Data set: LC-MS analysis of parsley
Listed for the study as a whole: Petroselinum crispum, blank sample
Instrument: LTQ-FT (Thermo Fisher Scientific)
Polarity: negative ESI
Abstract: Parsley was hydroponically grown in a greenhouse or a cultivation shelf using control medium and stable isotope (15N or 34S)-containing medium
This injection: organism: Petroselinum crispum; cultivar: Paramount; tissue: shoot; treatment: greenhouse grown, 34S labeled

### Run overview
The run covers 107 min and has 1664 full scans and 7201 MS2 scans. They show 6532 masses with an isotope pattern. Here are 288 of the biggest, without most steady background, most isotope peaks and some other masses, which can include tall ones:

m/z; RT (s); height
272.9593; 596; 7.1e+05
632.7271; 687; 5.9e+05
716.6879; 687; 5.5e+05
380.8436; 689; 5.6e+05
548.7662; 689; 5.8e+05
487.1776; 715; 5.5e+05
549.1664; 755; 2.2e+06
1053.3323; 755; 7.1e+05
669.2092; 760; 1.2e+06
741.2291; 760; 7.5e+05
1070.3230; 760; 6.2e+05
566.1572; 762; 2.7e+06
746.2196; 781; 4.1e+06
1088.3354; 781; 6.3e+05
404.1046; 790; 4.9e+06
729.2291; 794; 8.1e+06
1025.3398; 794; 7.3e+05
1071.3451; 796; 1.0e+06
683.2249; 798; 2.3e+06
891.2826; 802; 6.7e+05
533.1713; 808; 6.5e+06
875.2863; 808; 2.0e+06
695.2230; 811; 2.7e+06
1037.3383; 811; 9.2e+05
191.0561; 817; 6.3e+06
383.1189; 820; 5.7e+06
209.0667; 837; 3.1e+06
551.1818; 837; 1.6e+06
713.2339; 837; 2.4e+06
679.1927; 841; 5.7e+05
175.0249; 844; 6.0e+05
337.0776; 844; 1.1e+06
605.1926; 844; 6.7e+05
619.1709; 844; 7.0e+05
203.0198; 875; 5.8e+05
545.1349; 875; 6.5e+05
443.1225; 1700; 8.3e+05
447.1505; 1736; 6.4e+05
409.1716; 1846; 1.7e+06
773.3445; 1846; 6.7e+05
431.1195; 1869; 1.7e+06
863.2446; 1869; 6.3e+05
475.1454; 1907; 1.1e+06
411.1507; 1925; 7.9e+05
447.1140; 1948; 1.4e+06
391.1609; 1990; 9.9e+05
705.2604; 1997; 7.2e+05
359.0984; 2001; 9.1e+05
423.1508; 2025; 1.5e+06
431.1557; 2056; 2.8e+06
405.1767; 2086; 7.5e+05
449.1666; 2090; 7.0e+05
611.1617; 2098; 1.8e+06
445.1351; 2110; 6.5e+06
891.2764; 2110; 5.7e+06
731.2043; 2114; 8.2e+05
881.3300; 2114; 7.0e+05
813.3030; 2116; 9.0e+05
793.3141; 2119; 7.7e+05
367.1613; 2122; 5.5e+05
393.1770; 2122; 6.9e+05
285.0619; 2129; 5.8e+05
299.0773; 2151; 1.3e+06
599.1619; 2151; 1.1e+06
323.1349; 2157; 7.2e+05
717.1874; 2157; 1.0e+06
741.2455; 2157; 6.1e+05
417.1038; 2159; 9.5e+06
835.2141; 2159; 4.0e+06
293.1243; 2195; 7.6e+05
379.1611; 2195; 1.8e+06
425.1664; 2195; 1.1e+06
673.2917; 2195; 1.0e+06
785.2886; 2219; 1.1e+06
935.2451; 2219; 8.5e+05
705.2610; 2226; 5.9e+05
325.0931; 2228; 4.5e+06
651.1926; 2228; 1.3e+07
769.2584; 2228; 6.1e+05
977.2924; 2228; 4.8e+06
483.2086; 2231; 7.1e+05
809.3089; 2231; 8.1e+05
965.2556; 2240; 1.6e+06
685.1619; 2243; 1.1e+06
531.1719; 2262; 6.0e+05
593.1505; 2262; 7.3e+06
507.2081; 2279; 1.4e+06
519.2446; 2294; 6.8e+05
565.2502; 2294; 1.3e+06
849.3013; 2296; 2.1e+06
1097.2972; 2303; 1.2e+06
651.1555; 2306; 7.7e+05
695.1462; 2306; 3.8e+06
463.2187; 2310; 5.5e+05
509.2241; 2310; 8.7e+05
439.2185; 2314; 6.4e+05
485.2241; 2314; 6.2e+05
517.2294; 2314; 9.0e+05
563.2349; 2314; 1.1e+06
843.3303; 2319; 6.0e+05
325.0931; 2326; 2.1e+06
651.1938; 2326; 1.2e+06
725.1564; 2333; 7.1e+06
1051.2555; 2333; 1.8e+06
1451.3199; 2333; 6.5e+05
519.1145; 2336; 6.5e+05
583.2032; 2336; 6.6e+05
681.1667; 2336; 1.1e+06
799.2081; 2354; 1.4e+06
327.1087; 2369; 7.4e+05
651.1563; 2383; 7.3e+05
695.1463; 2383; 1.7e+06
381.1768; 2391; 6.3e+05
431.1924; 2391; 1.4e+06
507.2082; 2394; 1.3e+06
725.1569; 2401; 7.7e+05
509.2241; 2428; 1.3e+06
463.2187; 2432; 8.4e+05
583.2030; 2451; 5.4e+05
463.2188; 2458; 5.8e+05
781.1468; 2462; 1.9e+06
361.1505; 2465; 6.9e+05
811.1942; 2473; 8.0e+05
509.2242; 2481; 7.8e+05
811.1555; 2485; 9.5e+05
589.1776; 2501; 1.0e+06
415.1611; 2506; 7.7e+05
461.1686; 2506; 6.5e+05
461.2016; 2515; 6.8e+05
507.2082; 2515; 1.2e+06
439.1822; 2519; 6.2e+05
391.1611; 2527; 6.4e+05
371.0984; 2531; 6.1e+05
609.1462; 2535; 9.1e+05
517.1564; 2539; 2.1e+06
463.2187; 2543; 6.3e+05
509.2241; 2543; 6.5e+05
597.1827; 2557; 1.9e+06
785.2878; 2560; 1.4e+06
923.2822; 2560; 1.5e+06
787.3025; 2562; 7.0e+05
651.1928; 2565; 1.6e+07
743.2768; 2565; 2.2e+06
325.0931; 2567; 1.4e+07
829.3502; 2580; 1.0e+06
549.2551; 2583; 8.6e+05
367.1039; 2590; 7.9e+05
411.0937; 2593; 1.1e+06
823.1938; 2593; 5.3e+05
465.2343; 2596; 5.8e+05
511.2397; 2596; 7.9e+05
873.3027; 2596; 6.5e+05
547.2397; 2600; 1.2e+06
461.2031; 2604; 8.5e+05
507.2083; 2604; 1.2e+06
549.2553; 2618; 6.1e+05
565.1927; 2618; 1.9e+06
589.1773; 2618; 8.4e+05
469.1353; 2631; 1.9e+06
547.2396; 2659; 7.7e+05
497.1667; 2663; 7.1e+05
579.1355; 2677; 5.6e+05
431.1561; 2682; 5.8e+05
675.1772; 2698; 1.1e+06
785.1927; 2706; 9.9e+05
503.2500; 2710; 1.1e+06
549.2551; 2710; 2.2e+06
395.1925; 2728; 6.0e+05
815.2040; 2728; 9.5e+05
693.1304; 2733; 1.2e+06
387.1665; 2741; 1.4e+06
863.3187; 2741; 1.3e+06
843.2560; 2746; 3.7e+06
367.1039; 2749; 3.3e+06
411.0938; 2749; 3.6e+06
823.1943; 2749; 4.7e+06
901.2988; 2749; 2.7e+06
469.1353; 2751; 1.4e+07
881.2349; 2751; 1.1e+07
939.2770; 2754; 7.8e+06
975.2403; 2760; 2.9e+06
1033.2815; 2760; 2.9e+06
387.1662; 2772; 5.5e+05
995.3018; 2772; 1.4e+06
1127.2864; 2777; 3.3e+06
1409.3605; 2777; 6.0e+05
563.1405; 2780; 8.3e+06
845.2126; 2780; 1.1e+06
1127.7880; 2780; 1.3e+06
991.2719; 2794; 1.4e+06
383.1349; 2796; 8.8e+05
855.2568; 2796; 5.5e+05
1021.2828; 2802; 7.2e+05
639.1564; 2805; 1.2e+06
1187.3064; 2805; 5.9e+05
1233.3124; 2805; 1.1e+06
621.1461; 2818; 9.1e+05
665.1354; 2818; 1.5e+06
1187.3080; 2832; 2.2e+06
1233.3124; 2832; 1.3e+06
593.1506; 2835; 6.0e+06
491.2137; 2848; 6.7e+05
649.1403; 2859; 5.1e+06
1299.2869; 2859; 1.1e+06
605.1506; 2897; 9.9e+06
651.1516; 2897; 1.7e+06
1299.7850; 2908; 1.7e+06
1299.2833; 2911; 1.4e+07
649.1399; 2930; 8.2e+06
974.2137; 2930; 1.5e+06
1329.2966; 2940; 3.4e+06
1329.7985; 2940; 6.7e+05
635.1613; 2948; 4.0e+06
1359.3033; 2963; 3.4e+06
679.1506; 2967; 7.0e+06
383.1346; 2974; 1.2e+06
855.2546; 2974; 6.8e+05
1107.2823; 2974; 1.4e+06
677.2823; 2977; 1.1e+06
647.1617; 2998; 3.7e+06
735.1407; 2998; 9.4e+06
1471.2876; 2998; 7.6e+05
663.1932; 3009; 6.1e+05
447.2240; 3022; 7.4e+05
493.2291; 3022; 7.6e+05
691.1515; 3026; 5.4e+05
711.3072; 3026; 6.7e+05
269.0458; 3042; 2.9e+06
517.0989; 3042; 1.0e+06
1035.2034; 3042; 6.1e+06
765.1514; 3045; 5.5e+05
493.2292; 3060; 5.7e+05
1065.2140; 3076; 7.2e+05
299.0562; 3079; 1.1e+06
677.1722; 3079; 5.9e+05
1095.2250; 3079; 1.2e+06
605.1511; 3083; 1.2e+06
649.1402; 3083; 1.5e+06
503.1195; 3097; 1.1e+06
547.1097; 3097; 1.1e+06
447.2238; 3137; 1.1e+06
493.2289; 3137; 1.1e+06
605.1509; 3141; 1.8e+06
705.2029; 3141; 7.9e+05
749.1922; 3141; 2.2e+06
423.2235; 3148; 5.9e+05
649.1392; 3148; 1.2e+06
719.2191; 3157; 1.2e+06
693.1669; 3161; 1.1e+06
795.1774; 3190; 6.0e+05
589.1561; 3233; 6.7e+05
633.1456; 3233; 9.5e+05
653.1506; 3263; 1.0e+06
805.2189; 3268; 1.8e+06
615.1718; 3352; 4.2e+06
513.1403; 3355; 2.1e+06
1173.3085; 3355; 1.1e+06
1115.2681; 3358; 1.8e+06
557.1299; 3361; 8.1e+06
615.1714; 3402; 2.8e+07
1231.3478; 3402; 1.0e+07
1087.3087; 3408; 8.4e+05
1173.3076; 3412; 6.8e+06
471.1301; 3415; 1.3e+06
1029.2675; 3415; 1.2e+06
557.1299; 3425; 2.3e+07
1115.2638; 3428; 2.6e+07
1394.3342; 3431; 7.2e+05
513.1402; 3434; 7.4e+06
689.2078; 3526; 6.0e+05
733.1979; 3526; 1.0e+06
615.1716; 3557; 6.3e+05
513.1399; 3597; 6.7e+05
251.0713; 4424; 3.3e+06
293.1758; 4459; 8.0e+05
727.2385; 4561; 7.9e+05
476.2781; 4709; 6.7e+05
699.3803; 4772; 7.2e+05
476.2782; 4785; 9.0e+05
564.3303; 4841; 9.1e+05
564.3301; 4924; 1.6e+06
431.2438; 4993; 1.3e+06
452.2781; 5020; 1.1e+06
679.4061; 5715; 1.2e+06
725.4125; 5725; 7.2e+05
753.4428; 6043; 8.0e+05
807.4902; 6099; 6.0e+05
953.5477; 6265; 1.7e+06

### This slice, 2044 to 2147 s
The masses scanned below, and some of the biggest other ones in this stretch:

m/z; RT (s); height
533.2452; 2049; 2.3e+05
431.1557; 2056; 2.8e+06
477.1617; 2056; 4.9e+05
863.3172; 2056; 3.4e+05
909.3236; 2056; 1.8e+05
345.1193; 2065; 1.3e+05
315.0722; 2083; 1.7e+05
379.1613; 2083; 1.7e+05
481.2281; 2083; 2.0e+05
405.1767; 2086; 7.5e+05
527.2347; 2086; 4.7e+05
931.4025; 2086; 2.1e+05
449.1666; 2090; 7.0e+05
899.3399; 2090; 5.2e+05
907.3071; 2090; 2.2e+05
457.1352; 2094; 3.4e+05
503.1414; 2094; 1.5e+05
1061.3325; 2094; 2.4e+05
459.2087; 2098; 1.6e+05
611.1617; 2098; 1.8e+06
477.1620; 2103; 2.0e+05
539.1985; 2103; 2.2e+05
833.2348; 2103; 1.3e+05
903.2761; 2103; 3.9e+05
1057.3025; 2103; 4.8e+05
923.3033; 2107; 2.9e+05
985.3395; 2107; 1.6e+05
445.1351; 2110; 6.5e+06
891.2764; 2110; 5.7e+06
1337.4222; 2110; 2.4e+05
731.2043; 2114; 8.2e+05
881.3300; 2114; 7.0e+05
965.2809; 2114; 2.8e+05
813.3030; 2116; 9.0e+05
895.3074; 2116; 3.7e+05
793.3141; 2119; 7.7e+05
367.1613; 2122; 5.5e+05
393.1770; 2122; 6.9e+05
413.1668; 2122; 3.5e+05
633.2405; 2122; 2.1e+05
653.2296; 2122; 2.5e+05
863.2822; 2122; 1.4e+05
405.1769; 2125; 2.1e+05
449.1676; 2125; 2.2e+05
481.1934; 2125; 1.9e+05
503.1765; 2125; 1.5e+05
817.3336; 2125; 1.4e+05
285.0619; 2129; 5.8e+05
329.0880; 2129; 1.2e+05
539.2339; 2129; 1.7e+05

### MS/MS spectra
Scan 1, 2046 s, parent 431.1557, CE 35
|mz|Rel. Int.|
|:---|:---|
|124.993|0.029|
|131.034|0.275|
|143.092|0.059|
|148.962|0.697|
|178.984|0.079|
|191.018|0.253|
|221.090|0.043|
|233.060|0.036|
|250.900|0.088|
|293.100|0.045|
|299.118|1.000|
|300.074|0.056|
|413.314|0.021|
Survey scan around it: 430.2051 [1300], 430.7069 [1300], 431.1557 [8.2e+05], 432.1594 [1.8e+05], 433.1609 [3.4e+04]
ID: Tentative composition C19H27O11-. Much of the strong signal is not assigned to this ion.

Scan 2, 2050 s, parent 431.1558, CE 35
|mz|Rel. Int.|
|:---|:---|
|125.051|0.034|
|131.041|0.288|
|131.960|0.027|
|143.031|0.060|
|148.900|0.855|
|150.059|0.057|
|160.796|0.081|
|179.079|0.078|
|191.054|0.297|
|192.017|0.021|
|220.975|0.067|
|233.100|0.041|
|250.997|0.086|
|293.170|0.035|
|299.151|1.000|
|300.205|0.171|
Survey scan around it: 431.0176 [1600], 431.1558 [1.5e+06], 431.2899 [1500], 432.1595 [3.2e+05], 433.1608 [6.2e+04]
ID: Tentative composition C19H27O11-. Much of the strong signal is not assigned to this ion.

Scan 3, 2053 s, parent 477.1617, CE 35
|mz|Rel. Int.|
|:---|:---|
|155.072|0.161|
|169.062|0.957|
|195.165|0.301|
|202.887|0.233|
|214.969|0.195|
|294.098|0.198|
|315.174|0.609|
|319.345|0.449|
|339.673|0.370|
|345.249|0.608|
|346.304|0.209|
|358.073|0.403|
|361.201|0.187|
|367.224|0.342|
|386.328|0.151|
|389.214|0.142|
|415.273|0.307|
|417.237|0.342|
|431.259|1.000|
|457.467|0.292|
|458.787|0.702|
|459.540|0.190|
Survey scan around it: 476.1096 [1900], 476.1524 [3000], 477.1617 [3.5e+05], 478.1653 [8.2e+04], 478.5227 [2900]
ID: Elutes with scan 1, and the two masses fit one molecule, C19H28O11, as [M-H]- there and [M+HCOO]- here. Without that clue: Unknown.

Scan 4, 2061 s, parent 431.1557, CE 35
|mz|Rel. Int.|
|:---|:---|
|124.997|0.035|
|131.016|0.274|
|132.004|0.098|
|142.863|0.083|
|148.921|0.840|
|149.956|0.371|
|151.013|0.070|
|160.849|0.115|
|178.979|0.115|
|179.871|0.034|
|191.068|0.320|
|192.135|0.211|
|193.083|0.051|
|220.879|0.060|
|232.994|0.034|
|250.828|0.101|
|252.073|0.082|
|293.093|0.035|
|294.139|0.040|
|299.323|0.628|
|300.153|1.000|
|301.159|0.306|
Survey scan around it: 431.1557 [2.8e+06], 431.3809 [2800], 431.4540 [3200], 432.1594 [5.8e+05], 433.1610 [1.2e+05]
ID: Tentative composition C19H27O11-. Another ion of the same compound would help confirm this. Much of the strong signal is not assigned to this ion.

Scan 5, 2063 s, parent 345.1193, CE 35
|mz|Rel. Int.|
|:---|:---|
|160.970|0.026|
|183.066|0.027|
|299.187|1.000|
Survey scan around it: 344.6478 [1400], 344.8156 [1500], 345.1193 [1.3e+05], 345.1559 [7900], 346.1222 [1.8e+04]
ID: Tentative composition C15H21O9-. Another ion of the same compound would help confirm this. Much of the strong signal is not assigned to this ion.

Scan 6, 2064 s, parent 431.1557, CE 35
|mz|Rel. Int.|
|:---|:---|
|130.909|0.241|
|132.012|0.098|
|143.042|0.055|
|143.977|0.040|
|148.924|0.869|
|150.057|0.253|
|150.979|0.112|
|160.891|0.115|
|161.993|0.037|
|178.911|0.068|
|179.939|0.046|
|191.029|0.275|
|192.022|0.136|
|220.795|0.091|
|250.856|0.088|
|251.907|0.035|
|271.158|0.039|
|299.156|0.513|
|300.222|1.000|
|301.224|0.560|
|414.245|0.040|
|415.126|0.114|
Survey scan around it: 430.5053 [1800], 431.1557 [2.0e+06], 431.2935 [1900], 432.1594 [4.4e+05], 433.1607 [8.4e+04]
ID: Tentative composition C19H27O11-. Another ion of the same compound would help confirm this. Much of the strong signal is not assigned to this ion.

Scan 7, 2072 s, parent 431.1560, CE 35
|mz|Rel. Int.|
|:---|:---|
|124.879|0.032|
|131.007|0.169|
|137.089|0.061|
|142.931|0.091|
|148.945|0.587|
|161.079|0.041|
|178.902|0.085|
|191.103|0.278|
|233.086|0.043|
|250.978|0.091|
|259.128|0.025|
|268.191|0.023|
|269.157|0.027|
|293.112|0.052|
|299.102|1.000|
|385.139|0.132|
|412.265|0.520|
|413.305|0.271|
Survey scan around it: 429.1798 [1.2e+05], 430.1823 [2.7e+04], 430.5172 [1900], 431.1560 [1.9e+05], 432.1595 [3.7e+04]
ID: Tentative composition C19H27O11-. Another ion of the same compound would help confirm this. Much of the strong signal is not assigned to this ion.

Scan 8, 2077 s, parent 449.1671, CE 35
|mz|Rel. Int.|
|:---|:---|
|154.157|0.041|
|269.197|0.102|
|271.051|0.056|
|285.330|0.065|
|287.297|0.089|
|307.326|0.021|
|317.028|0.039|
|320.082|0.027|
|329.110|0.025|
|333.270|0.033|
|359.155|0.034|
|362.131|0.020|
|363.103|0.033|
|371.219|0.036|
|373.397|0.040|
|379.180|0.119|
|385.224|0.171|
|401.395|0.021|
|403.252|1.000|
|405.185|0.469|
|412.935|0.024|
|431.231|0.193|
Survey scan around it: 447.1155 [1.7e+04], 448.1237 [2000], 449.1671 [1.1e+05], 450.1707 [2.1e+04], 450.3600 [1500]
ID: Tentative composition C19H29O12-. A better scan would help confirm this. Much of the strong signal is not assigned to this ion.

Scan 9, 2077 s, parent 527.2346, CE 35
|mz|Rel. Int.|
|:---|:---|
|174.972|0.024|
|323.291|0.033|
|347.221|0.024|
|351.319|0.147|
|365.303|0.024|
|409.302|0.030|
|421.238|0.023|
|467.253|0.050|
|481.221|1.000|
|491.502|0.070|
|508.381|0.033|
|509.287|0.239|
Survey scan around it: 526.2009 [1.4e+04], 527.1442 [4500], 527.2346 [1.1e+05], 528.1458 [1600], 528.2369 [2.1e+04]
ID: Tentative composition C22H39O14-.

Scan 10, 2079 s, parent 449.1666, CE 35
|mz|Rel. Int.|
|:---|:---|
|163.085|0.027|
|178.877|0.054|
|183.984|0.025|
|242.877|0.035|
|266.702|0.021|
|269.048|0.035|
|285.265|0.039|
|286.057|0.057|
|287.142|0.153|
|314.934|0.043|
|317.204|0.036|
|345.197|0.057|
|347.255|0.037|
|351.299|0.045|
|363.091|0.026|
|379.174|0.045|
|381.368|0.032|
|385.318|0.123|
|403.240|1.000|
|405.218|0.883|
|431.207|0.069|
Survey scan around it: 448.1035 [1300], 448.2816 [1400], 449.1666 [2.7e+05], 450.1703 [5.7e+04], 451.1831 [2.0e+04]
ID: Tentative composition C19H29O12-. A better scan would help confirm this. Much of the strong signal is not assigned to this ion.

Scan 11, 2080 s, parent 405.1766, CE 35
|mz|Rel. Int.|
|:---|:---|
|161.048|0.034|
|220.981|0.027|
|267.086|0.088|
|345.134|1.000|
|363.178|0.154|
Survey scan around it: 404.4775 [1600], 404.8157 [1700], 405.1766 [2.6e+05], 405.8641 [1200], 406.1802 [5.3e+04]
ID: Tentative composition C18H29O10-. A better scan would help confirm this. Much of the strong signal is not assigned to this ion.

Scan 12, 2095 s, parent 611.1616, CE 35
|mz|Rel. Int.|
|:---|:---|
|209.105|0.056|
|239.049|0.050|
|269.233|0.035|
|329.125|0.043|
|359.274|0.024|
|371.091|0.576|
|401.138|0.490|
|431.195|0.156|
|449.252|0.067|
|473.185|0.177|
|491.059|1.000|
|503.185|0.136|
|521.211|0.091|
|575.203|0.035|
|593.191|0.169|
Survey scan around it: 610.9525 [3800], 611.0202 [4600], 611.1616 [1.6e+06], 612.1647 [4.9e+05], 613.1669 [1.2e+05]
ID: Composition C27H31O16-; not identified further. A better scan would help confirm this. Much of the strong signal is not assigned to this ion.

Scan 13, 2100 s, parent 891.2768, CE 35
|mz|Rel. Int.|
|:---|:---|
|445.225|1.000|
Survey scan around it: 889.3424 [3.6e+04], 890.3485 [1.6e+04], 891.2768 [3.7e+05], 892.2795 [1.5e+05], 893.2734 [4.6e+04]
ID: Tentative composition C38H51O24-.
Annotated peaks:
- m/z 445.225 C25H33O7-

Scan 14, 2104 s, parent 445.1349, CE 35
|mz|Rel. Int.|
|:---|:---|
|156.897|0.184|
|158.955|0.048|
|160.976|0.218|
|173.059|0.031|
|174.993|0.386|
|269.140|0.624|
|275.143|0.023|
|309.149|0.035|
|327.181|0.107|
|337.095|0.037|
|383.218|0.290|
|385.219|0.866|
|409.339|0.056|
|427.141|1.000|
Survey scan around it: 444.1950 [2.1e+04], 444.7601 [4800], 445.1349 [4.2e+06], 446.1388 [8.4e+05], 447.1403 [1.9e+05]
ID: Tentative composition C19H25O12-. A better scan would help confirm this. Much of the strong signal is not assigned to this ion.

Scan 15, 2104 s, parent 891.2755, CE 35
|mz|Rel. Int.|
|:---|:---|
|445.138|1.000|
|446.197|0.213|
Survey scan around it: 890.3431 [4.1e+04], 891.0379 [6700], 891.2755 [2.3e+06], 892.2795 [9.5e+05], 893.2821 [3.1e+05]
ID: Tentative composition C38H51O24-. A better scan would help confirm this.

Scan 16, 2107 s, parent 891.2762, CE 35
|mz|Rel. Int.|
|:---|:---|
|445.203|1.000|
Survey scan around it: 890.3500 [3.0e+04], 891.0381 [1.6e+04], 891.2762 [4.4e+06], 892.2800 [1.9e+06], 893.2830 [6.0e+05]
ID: Tentative composition C38H51O24-.
Annotated peaks:
- m/z 445.203 C28H29O5-

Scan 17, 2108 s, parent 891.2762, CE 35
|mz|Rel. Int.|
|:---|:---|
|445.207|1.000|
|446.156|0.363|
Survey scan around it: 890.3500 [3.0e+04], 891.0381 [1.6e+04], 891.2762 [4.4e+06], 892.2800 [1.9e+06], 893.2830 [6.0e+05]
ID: Tentative composition C38H51O24-. A better scan would help confirm this.
Annotated peaks:
- m/z 445.207 C21H33O10-

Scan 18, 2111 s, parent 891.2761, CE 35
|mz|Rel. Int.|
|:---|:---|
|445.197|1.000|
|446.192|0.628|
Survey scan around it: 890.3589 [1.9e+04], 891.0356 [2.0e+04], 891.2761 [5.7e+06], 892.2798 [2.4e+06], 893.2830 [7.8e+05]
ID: Tentative composition C38H51O24-. A better scan would help confirm this.
Annotated peaks:
- m/z 445.197 C35H25-

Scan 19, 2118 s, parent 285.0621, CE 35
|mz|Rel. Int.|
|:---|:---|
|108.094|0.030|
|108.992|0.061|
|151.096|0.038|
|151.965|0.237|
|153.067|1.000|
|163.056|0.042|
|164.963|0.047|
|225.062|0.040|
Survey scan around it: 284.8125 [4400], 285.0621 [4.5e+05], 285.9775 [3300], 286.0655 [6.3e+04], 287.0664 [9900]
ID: Formula candidates: C10H13ClF3N2O2-, score 0.12.

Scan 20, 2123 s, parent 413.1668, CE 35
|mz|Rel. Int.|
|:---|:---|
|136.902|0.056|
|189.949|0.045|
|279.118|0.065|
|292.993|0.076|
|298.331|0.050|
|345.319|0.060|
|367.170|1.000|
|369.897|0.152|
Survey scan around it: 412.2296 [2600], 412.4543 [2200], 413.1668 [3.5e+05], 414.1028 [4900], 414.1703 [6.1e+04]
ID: Formula candidates: C27H26O2P-, score 0.62.

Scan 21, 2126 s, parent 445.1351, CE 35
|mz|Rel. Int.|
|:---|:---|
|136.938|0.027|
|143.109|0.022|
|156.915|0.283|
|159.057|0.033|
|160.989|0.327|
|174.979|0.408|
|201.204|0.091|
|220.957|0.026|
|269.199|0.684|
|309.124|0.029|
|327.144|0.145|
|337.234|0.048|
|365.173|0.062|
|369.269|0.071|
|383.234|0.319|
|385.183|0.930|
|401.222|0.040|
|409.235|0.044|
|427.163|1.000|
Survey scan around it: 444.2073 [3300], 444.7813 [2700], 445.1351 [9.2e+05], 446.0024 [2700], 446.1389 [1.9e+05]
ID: Tentative composition C19H25O12-. Much of the strong signal is not assigned to this ion.

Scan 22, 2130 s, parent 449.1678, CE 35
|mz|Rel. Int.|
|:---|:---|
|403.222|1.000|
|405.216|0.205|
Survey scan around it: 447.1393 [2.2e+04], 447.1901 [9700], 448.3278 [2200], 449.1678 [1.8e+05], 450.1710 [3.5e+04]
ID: Tentative composition C19H29O12-. A better scan would help confirm this. Much of the strong signal is not assigned to this ion.

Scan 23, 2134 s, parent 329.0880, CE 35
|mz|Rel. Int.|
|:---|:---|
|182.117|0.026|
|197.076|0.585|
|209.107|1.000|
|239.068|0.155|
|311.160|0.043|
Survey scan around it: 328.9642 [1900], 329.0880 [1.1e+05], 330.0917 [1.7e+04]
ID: Tentative composition C14H17O9-. A better scan would help confirm this. Much of the strong signal is not assigned to this ion.

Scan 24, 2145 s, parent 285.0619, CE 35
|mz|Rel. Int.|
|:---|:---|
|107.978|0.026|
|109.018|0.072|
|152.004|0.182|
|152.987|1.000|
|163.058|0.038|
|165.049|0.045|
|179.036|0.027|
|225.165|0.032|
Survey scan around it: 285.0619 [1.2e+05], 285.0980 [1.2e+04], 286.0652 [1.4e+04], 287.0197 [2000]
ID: Level 4: C10H14ClF3N2O2 | [M-H]-.
Annotated peaks:
- m/z 165.049 C7H11ClFO-
- m/z 109.018 C2H6ClN2O-

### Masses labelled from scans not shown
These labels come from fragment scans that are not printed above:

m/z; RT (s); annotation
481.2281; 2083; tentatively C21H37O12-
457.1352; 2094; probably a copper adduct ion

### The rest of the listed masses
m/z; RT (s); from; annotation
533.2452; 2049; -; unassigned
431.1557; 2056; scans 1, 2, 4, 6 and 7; tentatively C19H27O11- (the spectrum may be mixed), which with 477.1617 and 863.3172 fits [M-H]- of C19H28O11
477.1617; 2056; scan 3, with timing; probably [M+HCOO]- of the molecule that gives 431.1557 (tentatively C19H28O11)
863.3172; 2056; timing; probably [2M-H]- of the molecule that gives 431.1557 (tentatively C19H28O11)
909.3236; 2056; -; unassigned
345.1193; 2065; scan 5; tentatively C15H21O9- (the spectrum may be mixed)
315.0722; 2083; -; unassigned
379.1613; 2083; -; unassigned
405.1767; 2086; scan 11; tentatively C18H29O10- (the spectrum may be mixed)
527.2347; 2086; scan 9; tentatively C22H39O14-
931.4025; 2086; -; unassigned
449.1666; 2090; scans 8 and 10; tentatively C19H29O12- (the spectrum may be mixed)
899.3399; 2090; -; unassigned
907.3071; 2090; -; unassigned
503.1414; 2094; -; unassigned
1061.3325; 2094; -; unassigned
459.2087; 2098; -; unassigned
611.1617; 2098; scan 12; probably C27H31O16- (the spectrum may be mixed)
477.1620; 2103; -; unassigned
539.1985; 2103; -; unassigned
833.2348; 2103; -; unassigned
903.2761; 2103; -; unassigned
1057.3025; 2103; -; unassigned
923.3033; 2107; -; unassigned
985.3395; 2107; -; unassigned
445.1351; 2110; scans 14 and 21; tentatively C19H25O12- (the spectrum may be mixed)
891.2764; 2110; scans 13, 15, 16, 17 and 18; tentatively C38H51O24-
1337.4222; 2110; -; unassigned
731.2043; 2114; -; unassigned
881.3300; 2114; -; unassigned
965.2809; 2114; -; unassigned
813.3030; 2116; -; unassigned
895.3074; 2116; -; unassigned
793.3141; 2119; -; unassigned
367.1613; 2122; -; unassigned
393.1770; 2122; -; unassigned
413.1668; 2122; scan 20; unassigned
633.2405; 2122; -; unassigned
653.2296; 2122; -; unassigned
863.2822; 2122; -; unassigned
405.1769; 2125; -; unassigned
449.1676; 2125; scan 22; tentatively C19H29O12- (the spectrum may be mixed)
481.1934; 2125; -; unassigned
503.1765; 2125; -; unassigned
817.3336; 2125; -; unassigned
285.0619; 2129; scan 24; probably C10H14ClF3N2O2 [M-H]-
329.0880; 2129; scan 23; tentatively C14H17O9- (the spectrum may be mixed)
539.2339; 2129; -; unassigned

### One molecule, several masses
- At 2056 s, 3 masses probably come from one molecule, C19H28O11: 431.1557 [M-H]-, 477.1617 [M+HCOO]- and 863.3172 [2M-H]-.